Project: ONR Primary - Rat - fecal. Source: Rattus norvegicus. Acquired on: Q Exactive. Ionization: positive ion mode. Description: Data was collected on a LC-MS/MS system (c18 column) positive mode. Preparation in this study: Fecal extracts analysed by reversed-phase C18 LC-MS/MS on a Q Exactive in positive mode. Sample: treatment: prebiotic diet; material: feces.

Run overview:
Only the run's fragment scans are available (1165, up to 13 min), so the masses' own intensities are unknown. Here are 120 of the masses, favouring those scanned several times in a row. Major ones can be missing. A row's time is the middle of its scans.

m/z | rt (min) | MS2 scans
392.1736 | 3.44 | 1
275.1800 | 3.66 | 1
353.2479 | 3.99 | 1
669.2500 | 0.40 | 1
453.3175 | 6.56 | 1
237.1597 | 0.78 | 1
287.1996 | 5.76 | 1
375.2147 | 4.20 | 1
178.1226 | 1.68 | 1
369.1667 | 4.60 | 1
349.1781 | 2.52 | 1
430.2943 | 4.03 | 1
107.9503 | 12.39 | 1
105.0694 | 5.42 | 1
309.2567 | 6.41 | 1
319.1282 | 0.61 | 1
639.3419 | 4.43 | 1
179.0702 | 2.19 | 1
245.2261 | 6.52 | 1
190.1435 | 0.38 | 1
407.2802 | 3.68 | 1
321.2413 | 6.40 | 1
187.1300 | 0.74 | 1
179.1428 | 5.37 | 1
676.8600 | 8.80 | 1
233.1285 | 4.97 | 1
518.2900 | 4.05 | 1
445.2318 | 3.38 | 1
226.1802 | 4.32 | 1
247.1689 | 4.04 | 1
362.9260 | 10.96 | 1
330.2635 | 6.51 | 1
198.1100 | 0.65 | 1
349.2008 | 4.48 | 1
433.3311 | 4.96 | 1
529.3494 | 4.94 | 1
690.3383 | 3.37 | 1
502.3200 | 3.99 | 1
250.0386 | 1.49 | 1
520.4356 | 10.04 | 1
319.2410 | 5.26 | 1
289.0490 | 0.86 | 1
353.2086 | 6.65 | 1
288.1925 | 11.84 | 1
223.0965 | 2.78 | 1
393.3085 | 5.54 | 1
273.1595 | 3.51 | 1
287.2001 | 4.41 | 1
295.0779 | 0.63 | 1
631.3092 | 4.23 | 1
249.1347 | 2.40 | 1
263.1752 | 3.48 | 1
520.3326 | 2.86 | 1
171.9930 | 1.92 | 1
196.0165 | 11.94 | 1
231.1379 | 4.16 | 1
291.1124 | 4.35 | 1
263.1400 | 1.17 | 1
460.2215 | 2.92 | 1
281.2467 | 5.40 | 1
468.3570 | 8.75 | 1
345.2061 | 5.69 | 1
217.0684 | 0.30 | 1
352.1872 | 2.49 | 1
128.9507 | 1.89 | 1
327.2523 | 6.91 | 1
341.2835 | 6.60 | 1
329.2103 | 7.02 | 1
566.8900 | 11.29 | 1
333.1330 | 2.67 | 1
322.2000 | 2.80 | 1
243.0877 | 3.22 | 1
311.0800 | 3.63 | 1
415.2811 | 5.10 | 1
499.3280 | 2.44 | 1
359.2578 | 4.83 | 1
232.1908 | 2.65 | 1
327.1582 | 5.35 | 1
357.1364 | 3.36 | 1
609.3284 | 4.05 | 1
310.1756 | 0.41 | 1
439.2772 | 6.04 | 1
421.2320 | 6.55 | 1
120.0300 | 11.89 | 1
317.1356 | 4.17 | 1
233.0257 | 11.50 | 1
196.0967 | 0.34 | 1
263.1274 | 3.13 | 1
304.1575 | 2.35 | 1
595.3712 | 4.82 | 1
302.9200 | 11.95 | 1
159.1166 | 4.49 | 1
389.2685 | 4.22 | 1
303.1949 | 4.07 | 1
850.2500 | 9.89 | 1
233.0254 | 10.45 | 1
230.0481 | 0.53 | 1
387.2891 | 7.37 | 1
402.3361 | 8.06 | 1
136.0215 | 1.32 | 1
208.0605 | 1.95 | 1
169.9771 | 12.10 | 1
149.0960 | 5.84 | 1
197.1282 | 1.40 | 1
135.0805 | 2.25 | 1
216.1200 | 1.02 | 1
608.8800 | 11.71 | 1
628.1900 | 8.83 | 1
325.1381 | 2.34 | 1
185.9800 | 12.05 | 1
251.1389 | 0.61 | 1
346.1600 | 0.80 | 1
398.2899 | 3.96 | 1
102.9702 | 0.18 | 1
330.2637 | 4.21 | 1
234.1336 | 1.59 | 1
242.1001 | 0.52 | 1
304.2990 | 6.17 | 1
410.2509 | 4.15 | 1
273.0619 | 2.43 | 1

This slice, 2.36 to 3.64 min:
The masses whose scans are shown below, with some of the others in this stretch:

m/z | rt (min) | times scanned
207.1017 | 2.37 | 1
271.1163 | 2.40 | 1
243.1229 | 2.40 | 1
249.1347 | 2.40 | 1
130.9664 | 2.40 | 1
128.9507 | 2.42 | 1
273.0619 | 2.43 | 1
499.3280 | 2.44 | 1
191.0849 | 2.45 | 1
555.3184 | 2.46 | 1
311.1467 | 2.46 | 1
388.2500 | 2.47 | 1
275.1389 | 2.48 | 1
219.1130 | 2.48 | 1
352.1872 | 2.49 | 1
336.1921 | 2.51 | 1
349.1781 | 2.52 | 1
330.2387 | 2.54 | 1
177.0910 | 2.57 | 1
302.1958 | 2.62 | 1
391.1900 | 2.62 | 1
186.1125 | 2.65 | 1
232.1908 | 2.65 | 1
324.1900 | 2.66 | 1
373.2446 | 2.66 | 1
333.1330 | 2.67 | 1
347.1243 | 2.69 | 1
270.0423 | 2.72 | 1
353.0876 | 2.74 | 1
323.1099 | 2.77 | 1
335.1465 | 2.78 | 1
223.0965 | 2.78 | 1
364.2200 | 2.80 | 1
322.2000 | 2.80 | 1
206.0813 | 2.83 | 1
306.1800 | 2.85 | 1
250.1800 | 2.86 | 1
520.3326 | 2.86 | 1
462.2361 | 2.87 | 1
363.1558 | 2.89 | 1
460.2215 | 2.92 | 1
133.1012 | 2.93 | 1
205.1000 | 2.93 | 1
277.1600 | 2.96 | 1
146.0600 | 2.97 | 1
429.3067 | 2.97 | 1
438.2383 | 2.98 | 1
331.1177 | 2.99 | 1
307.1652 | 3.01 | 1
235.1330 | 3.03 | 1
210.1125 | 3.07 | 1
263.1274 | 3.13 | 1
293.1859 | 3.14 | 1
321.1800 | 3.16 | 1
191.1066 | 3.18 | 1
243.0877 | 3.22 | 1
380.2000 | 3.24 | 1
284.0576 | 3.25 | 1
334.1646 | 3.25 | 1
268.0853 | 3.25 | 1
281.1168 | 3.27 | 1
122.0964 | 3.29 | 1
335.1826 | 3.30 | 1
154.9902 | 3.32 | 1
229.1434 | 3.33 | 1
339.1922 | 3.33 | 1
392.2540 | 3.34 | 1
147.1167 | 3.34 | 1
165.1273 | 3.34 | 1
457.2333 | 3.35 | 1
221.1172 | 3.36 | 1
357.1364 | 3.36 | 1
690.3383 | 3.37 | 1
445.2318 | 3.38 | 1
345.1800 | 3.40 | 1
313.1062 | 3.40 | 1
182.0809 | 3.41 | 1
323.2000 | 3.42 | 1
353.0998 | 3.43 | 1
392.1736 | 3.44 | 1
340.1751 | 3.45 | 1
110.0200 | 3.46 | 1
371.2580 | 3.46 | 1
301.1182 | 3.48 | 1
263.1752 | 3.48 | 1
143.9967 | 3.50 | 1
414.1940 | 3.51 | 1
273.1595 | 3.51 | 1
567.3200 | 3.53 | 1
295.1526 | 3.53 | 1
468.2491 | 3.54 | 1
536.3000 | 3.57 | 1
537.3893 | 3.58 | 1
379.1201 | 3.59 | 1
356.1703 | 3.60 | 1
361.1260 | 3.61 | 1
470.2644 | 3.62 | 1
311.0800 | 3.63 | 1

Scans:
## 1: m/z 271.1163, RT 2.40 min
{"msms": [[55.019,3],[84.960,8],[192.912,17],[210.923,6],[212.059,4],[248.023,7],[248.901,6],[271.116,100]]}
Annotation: Reads as inorganic or metal-containing ion. A better scan would help confirm this. Confidence 0.67.

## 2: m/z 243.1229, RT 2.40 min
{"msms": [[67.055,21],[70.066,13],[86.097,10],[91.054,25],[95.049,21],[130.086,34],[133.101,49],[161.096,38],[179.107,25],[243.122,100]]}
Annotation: Neutral losses: CH2O2 + H2O to 179.107. Small ions: 133.101 C10H13+, 95.049 C6H7O+, 91.054 C7H7+, 86.097 C5H12N+, 70.066 C4H8N+, 67.055 C5H7+. Often a marker: 91.054 (benzyl or tropylium), 86.097 (leucine or isoleucine immonium), 70.066 (proline immonium); isomers are possible.

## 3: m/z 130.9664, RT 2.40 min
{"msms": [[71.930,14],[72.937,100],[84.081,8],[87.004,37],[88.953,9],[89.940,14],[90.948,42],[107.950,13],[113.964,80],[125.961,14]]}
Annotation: Reads as inorganic or metal-containing ion. Confidence 0.80.

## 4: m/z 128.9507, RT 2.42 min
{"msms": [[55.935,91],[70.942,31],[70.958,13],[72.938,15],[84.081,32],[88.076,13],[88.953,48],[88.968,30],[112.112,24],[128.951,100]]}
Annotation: Reads as inorganic or metal-containing ion. Confidence 0.80.

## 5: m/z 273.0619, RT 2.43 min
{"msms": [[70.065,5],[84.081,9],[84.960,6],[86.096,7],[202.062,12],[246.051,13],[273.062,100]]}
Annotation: Best ion formula, uncertain: C12H9N4O4+. A better scan would help confirm this.

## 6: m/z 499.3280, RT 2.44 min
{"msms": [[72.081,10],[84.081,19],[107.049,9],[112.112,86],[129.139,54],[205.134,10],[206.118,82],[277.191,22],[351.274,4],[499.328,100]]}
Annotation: Tentatively O=C(CCc1ccccc1O)NCCCNCCCCNCCCNC(=O)CCc1ccccc1O or a related isomer (C28H42N4O4, [M+H]+). Confidence 0.51.
Assigned peaks: m/z 499.328 precursor; m/z 277.191 C16H25N2O2+; m/z 206.118 C12H16NO2+; m/z 205.134 C12H17N2O+; m/z 129.139 C7H17N2+; m/z 112.112 C7H14N+; m/z 107.049 C7H7O+; m/z 84.081 C5H10N+; m/z 72.081 C4H10N+
Candidates for C28H42N4O4 [M+H]+, with the chance of each: O=C(CCc1ccccc1O)NCCCNCCCCNCCCNC(=O)CCc1ccccc1O 0.17; NCCCNCCCCN(CCCNC(=O)CCc1ccc(O)cc1)C(=O)CCc1ccc(O)cc1 (in silico) 0.07; O=C(CCc1ccc(O)cc1)NCCCNCCCCNCCCNC(=O)CCc1ccc(O)cc1 0.04; none of these 0.72

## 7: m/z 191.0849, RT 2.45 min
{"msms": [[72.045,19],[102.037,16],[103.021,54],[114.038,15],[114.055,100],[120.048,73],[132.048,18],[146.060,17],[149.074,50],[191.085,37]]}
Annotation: Ion C7H15N2O2S+, likely [M+H]+ of C7H14N2O2S; structure open. Confidence 0.89.
Assigned peaks: m/z 191.085 precursor; m/z 149.074 C5H13N2OS+ (C2H2O lost); m/z 132.048 C5H10NOS+ (C2H5NO lost); m/z 120.048 C4H10NOS+ (C3H5NO lost); m/z 114.055 C5H8NO2+ (C2H7NS lost); m/z 114.038 C5H8NS+ (C2H7NO2 lost); m/z 103.021 C4H7OS+ (C3H8N2O lost); m/z 102.037 C4H8NS+ (C3H7NO2 lost); m/z 72.045 C3H6NO+
Candidates for C7H14N2O2S [M+H]+, with the chance of each: S-[2-(3-aminopropanoylamino)ethyl] ethanethioate, CC(=O)SCCNC(=O)CCN 0.38; CC(=O)NCCC(=O)SCCN (in silico) 0.04; none of these 0.58

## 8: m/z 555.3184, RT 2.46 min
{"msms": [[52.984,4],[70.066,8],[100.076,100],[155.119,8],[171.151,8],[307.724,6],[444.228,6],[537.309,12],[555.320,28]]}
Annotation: Best ion formula, uncertain: C30H43N4O6+. A better scan would help confirm this. Confidence 0.69.
Assigned peaks: m/z 555.320 precursor; m/z 537.309 C30H41N4O5+ (H2O lost); m/z 444.228 C27H30N3O3+; m/z 155.119 C8H15N2O+; m/z 100.076 C5H10NO+; m/z 70.066 C4H8N+

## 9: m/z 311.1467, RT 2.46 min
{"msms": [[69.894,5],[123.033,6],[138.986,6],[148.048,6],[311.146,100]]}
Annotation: Best ion formula, uncertain: C14H24NaO6+. A better scan would help confirm this.

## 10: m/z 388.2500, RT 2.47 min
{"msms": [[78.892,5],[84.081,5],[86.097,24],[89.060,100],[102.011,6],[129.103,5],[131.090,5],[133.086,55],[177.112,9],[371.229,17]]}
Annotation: Formula candidates: C20H38NO4S+ 0.15. Small ions: 133.086 C6H13O3+, 129.103 C6H13N2O+, 89.060 C4H9O2+, 86.097 C5H12N+. Often a marker: 133.086 (polyethylene glycol unit), 89.060 (polyethylene glycol unit), 86.097 (leucine or isoleucine immonium); isomers are possible.

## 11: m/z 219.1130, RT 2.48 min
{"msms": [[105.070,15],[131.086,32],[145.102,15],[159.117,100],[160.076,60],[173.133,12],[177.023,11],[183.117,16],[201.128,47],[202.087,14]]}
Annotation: Best ion formula, uncertain: C12H15N2O2+.

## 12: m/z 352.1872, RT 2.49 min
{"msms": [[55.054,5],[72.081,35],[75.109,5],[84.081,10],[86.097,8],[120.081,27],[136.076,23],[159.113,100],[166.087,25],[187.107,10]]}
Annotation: Tentatively Val-Ser-Phe, CC(C)C(N)C(=O)NC(CO)C(=O)NC(Cc1ccccc1)C(=O)O or a related isomer (C17H25N3O5, [M+H]+). Confidence 0.67.
Assigned peaks: m/z 187.107 C8H15N2O3+; m/z 166.087 C9H12NO2+; m/z 159.113 C7H15N2O2+; m/z 136.076 C8H10NO+; m/z 120.081 C8H10N+; m/z 86.097 C5H12N+; m/z 84.081 C5H10N+; m/z 72.081 C4H10N+; m/z 55.054 C4H7+

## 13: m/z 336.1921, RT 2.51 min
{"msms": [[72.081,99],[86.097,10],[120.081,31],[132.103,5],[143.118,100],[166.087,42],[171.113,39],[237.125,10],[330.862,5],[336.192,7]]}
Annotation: Tentatively Ala-Val-Phe, CC(N)C(=O)NC(C(=O)NC(Cc1ccccc1)C(=O)O)C(C)C or a related isomer (C17H25N3O4, [M+H]+). Confidence 0.53. Likely class: Polypeptides.
Assigned peaks: m/z 336.192 precursor; m/z 171.113 C8H15N2O2+; m/z 166.087 C9H12NO2+; m/z 143.118 C7H15N2O+; m/z 132.103 C6H14NO2+; m/z 120.081 C8H10N+; m/z 86.097 C5H12N+; m/z 72.081 C4H10N+
Candidates for C17H25N3O4 [M+H]+, with the chance of each: Ala-Val-Phe, CC(N)C(=O)NC(C(=O)NC(Cc1ccccc1)C(=O)O)C(C)C 0.25; Val-Ala-Phe, CC(NC(=O)C(N)C(C)C)C(=O)NC(Cc1ccccc1)C(=O)O 0.07; none of these 0.68

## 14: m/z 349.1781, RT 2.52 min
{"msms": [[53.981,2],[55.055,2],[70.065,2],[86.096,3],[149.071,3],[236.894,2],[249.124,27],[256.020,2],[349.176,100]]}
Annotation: Formula candidates: C15H29N2O5S+ 0.25. Small ions: 86.096 C5H12N+, 70.065 C4H8N+, 55.055 C4H7+.

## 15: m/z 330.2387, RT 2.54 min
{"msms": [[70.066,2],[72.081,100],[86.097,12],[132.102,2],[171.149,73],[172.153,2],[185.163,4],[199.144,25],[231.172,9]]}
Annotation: Ion C16H32N3O4+, likely [M+H]+ of C16H31N3O4; structure open. Confidence 0.99.
Assigned peaks: m/z 199.144 C10H19N2O2+; m/z 171.149 C9H19N2O+; m/z 86.097 C5H12N+; m/z 72.081 C4H10N+
Candidates for C16H31N3O4 [M+H]+, with the chance of each: Val-Val-Leu, CC(C)CC(NC(=O)C(NC(=O)C(N)C(C)C)C(C)C)C(=O)O 0.29; Val-Val-Ile, CCC(C)C(NC(=O)C(NC(=O)C(N)C(C)C)C(C)C)C(=O)O 0.18; none of these 0.53

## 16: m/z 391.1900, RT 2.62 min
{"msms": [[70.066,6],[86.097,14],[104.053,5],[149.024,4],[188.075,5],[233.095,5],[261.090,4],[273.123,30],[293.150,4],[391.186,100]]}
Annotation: Formula candidates: C17H31N2O6S+ 0.15. Small ions: 86.097 C5H12N+, 70.066 C4H8N+. Often a marker: 86.097 (leucine or isoleucine immonium), 70.066 (proline immonium); isomers are possible.

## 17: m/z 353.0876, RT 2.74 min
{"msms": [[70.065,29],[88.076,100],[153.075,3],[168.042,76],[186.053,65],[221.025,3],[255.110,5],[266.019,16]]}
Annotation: Reads as metal adduct ion. Confidence 0.54.

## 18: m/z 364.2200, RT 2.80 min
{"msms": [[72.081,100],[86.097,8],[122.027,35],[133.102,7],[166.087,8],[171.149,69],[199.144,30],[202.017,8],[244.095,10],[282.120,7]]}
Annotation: diprotin A, CCC(C)C(N)C(=O)N1CCCC1C(=O)NC(C(=O)O)C(C)CC or a close isomer (C17H31N3O4, [M+Na]+). Another ion of the same compound would help confirm this. Confidence 0.91.
Assigned peaks: m/z 199.144 C10H19N2O2+; m/z 171.149 C9H19N2O+; m/z 133.102 C10H13+; m/z 86.097 C5H12N+; m/z 72.081 C4H10N+

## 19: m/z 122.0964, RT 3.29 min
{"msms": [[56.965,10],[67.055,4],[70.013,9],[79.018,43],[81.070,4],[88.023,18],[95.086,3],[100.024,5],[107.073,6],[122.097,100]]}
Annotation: Ion C8H12N+, likely [M+H]+ of C8H11N; structure open.

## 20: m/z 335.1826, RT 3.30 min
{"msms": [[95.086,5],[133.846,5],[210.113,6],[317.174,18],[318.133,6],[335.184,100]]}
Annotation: Best ion formula, uncertain: C17H28NaO5+. Confidence 0.80.
Assigned peaks: m/z 335.184 precursor; m/z 317.174 C17H26NaO4+ (H2O lost); m/z 95.086 C7H11+

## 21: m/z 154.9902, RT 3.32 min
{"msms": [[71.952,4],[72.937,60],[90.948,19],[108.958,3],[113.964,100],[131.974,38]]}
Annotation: Reads as inorganic or metal-containing ion. Confidence 0.80.

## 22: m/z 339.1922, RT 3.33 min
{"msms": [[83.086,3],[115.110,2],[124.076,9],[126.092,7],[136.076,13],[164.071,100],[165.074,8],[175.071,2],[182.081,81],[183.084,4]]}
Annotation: Best ion formula, uncertain: C20H28NaO3+. Another ion of the same compound would help confirm this. Much of the strong signal is not assigned to this ion.

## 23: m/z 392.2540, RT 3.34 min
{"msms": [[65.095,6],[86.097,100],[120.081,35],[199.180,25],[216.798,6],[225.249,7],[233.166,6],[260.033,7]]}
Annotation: Tentatively Leu-Leu-Phe, CC(C)CC(N)C(=O)NC(CC(C)C)C(=O)NC(Cc1ccccc1)C(=O)O or a related isomer (C21H33N3O4, [M+H]+). Confidence 0.52.
Assigned peaks: m/z 199.180 C11H23N2O+; m/z 120.081 C8H10N+; m/z 86.097 C5H12N+
Candidates for C21H33N3O4 [M+H]+, with the chance of each: Leu-Leu-Phe, CC(C)CC(N)C(=O)NC(CC(C)C)C(=O)NC(Cc1ccccc1)C(=O)O 0.21; Ile-Leu-Phe, CCC(C)C(N)C(=O)NC(CC(C)C)C(=O)NC(Cc1ccccc1)C(=O)O 0.05; Leu-Ile-Phe, CCC(C)C(NC(=O)C(N)CC(C)C)C(=O)NC(Cc1ccccc1)C(=O)O 0.05; Ile-Ile-Phe, CCC(C)C(N)C(=O)NC(C(=O)NC(Cc1ccccc1)C(=O)O)C(C)CC 0.04; none of these 0.65

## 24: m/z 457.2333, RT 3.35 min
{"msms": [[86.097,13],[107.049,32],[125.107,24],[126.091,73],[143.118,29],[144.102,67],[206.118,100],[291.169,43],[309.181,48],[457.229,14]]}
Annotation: Best ion formula, uncertain: C25H33N2O6+. Confidence 0.50.
Assigned peaks: m/z 457.229 precursor; m/z 309.181 C16H25N2O4+; m/z 291.169 C16H23N2O3+; m/z 206.118 C12H16NO2+; m/z 144.102 C7H14NO2+; m/z 143.118 C7H15N2O+; m/z 126.091 C7H12NO+; m/z 125.107 C7H13N2+; m/z 107.049 C7H7O+; m/z 86.097 C5H12N+
Candidates for C25H32N2O6 [M+H]+, with the chance of each: O=C(O)CCCN(CCCNC(=O)CCc1ccc(O)cc1)C(=O)CCc1ccc(O)cc1 (in silico) 0.12; none of these 0.88

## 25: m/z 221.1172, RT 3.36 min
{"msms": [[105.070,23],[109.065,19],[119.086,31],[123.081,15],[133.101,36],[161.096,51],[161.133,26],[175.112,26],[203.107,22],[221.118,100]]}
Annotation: Ion C13H17O3+, likely [M+H]+ of C13H16O3; structure open. Confidence 0.73.
Assigned peaks: m/z 221.118 precursor; m/z 203.107 C13H15O2+ (H2O lost); m/z 175.112 C12H15O+ (CH2O2 lost); m/z 161.096 C11H13O+ (C2H4O2 lost); m/z 133.101 C10H13+ (C3H4O3 lost); m/z 123.081 C8H11O+ (C5H6O2 lost); m/z 119.086 C9H11+; m/z 109.065 C7H9O+; m/z 105.070 C8H9+

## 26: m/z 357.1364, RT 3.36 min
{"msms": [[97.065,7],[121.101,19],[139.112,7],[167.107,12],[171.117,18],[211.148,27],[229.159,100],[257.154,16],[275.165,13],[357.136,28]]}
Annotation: Ion C17H25O6S+, likely [M+H]+ of C17H24O6S; structure open. Confidence 0.72.
Assigned peaks: m/z 357.136 precursor; m/z 275.165 C17H23O3+ (H2O3S lost); m/z 257.154 C17H21O2+; m/z 229.159 C16H21O+; m/z 211.148 C16H19+; m/z 171.117 C13H15+; m/z 167.107 C10H15O2+; m/z 139.112 C9H15O+; m/z 121.101 C9H13+; m/z 97.065 C6H9O+

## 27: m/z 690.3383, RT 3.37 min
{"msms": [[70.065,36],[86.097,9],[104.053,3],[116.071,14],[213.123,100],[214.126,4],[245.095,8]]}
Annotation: The ion is C30H52N5O11S+. Confidence 0.91.
Assigned peaks: m/z 213.123 C10H17N2O3+; m/z 116.071 C5H10NO2+; m/z 86.097 C5H12N+; m/z 70.065 C4H8N+

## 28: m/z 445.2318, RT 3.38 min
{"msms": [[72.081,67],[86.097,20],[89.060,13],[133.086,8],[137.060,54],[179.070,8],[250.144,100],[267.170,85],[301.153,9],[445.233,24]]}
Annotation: [M+H]+ of C24H32N2O6; best candidate, uncertain: JBIR-94, COc1cc(CCC(=O)NCCCCNC(=O)CCc2ccc(O)c(OC)c2)ccc1O. Confidence 0.67.
Assigned peaks: m/z 445.233 precursor; m/z 267.170 C14H23N2O3+; m/z 250.144 C14H20NO3+; m/z 179.070 C10H11O3+; m/z 137.060 C8H9O2+; m/z 86.097 C5H12N+; m/z 72.081 C4H10N+
Candidates for C24H32N2O6 [M+H]+, with the chance of each: JBIR-94, COc1cc(CCC(=O)NCCCCNC(=O)CCc2ccc(O)c(OC)c2)ccc1O 0.67; none of these 0.33

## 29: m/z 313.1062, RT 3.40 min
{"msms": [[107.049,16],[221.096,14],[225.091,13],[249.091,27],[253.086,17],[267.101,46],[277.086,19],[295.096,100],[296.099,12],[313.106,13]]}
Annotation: Ion C18H17O5+, likely [M+H]+ of C18H16O5; structure open. Confidence 0.89.
Assigned peaks: m/z 313.106 precursor; m/z 295.096 C18H15O4+ (H2O lost); m/z 277.086 C18H13O3+ (2 H2O lost); m/z 267.101 C17H15O3+ (CH2O2 lost); m/z 253.086 C16H13O3+ (C2H4O2 lost); m/z 249.091 C17H13O2+ (CH2O2 + H2O lost); m/z 225.091 C15H13O2+ (C3H4O3 lost); m/z 221.096 C16H13O+ (C2H4O4 lost); m/z 107.049 C7H7O+

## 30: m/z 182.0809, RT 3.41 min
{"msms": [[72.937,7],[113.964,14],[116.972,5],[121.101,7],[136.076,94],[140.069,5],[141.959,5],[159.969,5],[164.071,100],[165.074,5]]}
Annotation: Ion C9H12NO3+, likely [M+H]+ of C9H11NO3; structure open. Confidence 0.90.
Assigned peaks: m/z 164.071 C9H10NO2+ (H2O lost); m/z 136.076 C8H10NO+ (CH2O2 lost)

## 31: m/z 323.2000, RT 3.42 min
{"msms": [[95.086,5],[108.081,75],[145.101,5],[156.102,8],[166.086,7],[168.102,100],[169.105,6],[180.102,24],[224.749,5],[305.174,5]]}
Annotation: Small ions: 145.101 C11H13+, 108.081 C7H10N+.

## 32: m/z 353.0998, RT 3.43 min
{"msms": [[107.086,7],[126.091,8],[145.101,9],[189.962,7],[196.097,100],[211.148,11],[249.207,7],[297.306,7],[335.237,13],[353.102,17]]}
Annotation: The ion is C18H18NaO6+. Another ion of the same compound would help confirm this. Much of the strong signal is not assigned to this ion.

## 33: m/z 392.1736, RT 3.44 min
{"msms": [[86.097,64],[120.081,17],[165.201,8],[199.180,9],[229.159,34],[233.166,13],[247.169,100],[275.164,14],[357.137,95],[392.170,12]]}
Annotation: Best ion formula, uncertain: C17H30NO7S+. Another ion of the same compound would help confirm this. Confidence 0.53.
Assigned peaks: m/z 392.170 precursor; m/z 357.137 C17H25O6S+ (H2O + NH3 lost); m/z 247.169 C16H23O2+; m/z 229.159 C16H21O+; m/z 120.081 C8H10N+; m/z 86.097 C5H12N+

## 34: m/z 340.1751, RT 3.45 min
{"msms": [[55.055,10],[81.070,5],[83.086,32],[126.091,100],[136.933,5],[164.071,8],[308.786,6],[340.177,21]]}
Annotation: Best ion formula, uncertain: C17H26NO6+. A better scan would help confirm this. Confidence 0.84.
Assigned peaks: m/z 340.177 precursor; m/z 164.071 C9H10NO2+; m/z 126.091 C7H12NO+; m/z 83.086 C6H11+; m/z 81.070 C6H9+; m/z 55.055 C4H7+

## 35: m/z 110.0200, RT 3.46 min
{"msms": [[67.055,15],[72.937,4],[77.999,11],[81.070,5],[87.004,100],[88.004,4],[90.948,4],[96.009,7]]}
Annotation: Reads as inorganic or metal-containing ion. A better scan would help confirm this. Confidence 0.90.

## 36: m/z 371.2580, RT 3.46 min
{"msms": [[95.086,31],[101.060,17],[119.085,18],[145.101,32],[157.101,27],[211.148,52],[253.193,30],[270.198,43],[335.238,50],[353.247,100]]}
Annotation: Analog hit: cholic acid | CC(CCC(=O)O)C1CCC2C3C(O)CC4CC(O)CCC4(C)C3CC(O)C12C | [M+H-2H2O]+ | delta -2.0157 | -H2. That gives C24H35O3+. The link is tentative.
Assigned peaks: m/z 353.247 C24H33O2+ (H2O lost); m/z 335.238 C24H31O+ (2 H2O lost); m/z 211.148 C16H19+; m/z 157.101 C12H13+; m/z 145.101 C11H13+; m/z 119.085 C9H11+; m/z 101.060 C5H9O2+; m/z 95.086 C7H11+

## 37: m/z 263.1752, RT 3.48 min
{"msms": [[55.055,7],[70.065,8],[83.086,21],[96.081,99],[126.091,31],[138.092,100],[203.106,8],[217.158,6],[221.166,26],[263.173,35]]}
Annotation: Best ion formula, uncertain: C15H23N2O2+. Confidence 0.58.
Assigned peaks: m/z 263.173 precursor; m/z 221.166 C13H21N2O+ (C2H2O lost); m/z 203.106 C13H15O2+ (C2H8N2 lost); m/z 138.092 C8H12NO+; m/z 126.091 C7H12NO+; m/z 96.081 C6H10N+; m/z 83.086 C6H11+; m/z 70.065 C4H8N+; m/z 55.055 C4H7+

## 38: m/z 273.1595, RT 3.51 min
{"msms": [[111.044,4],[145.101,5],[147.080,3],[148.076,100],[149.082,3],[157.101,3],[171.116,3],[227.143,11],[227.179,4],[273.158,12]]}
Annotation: The ion is best explained as C16H21N2O2+.
Assigned peaks: m/z 273.158 precursor; m/z 148.076 C9H10NO+; m/z 145.101 C11H13+

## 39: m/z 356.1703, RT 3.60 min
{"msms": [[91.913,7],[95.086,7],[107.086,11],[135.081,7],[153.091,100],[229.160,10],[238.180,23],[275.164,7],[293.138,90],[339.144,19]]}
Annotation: The ion is C17H26NO7+. Confidence 0.99.
Assigned peaks: m/z 339.144 C17H23O7+ (NH3 lost); m/z 293.138 C16H21O5+ (CH5NO2 lost); m/z 238.180 C14H24NO2+; m/z 229.160 C16H21O+; m/z 153.091 C9H13O2+; m/z 135.081 C9H11O+; m/z 107.086 C8H11+; m/z 95.086 C7H11+

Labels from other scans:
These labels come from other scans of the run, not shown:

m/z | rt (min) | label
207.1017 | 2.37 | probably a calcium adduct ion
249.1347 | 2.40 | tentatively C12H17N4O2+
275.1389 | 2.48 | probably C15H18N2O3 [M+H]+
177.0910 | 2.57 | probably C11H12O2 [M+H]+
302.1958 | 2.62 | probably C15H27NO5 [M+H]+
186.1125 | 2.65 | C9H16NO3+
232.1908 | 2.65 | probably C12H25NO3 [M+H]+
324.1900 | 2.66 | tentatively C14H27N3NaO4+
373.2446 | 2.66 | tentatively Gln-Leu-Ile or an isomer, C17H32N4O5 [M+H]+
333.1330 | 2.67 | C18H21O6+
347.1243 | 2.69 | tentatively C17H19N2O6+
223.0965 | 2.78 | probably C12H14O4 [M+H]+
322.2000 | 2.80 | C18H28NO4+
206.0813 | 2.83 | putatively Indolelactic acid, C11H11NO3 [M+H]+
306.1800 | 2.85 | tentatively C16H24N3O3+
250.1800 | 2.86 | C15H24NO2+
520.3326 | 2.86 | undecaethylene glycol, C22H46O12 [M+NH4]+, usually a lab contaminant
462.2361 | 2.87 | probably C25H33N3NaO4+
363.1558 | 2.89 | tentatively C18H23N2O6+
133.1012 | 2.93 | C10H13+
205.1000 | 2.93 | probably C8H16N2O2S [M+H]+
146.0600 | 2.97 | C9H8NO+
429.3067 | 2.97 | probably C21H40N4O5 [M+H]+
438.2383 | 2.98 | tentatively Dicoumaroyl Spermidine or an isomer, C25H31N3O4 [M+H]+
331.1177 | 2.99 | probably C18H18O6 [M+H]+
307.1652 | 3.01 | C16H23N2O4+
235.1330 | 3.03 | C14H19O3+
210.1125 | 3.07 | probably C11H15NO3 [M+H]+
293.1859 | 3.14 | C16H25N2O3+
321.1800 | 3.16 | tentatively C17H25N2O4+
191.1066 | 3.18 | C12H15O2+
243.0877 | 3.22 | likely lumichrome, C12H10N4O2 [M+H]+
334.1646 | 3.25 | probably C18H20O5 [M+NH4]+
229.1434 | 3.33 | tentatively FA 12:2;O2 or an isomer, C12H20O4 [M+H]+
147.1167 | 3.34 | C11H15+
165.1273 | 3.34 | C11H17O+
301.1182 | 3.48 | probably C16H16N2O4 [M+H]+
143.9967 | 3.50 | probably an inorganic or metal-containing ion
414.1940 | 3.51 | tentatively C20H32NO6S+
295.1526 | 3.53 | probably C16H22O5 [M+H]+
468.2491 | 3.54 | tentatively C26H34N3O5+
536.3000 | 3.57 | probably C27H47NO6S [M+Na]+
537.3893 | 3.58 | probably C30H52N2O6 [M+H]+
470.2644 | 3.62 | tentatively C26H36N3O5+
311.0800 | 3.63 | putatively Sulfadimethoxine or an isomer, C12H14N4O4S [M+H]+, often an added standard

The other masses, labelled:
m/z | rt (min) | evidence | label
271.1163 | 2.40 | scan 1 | probably an inorganic or metal-containing ion
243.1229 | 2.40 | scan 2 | unlabelled
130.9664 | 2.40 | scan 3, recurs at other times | probably an inorganic or metal-containing ion (perhaps background, or a peak's tail)
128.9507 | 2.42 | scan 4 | probably an inorganic or metal-containing ion
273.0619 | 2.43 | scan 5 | tentatively C12H9N4O4+
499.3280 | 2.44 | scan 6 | tentatively O=C(CCc1ccccc1O)NCCCNCCCCNCCCNC(=O)CCc1ccccc1O or an isomer, C28H42N4O4 [M+H]+
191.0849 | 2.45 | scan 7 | probably C7H14N2O2S [M+H]+
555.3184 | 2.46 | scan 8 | tentatively C30H43N4O6+
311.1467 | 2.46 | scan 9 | tentatively C14H24NaO6+
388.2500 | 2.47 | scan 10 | unlabelled
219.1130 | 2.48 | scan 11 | tentatively C12H15N2O2+
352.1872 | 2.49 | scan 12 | tentatively Val-Ser-Phe or an isomer, C17H25N3O5 [M+H]+
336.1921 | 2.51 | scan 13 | tentatively Ala-Val-Phe or an isomer, C17H25N3O4 [M+H]+
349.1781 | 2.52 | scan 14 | unlabelled
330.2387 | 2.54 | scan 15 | probably C16H31N3O4 [M+H]+
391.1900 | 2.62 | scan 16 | unlabelled
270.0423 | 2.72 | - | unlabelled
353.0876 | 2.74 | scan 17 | probably a metal adduct ion
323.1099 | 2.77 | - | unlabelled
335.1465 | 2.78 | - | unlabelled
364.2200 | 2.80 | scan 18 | likely diprotin A or an isomer, C17H31N3O4 [M+Na]+
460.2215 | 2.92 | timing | probably [M+Na]+ of the molecule that gives 438.2383 (tentatively Dicoumaroyl Spermidine or an isomer)
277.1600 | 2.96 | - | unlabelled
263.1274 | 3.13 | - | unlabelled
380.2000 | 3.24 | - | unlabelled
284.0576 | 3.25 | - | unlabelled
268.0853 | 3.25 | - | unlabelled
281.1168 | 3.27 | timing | probably [M+H-2H2O]+ of the molecule that gives 334.1646 (C18H20O5)
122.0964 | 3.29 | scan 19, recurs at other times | probably C8H11N [M+H]+ (perhaps background, or a peak's tail)
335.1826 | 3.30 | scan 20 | tentatively C17H28NaO5+
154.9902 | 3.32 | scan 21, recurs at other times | probably an inorganic or metal-containing ion (perhaps background, or a peak's tail)
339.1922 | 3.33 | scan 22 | tentatively C20H28NaO3+ (the spectrum may be mixed)
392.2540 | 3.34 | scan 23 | tentatively Leu-Leu-Phe or an isomer, C21H33N3O4 [M+H]+
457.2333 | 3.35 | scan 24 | tentatively C25H33N2O6+
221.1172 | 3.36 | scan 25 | probably C13H16O3 [M+H]+
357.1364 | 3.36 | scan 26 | probably C17H24O6S [M+H]+
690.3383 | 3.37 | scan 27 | C30H52N5O11S+
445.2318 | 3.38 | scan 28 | tentatively JBIR-94, C24H32N2O6 [M+H]+
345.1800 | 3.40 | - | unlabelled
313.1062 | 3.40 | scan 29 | probably C18H16O5 [M+H]+
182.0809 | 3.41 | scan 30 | probably C9H11NO3 [M+H]+
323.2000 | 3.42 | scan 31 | unlabelled
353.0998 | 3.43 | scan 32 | probably C18H18NaO6+ (the spectrum may be mixed)
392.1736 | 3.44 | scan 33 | tentatively C17H30NO7S+
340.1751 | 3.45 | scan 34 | tentatively C17H26NO6+
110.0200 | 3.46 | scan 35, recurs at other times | probably an inorganic or metal-containing ion (perhaps background, or a peak's tail)
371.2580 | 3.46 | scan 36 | C24H35O3+
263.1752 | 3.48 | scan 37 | tentatively C15H23N2O2+
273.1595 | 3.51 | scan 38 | C16H21N2O2+
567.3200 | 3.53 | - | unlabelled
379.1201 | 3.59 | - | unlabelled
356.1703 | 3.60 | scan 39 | C17H26NO7+
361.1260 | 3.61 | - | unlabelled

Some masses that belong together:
- At 2.98 min, 2 masses probably come from one molecule, tentatively Dicoumaroyl Spermidine or an isomer (C25H31N3O4): 438.2383 [M+H]+ and 460.2215 [M+Na]+.
- At 3.25 min, 2 masses probably come from one molecule, C18H20O5: 334.1646 [M+NH4]+ and 281.1168 [M+H-2H2O]+.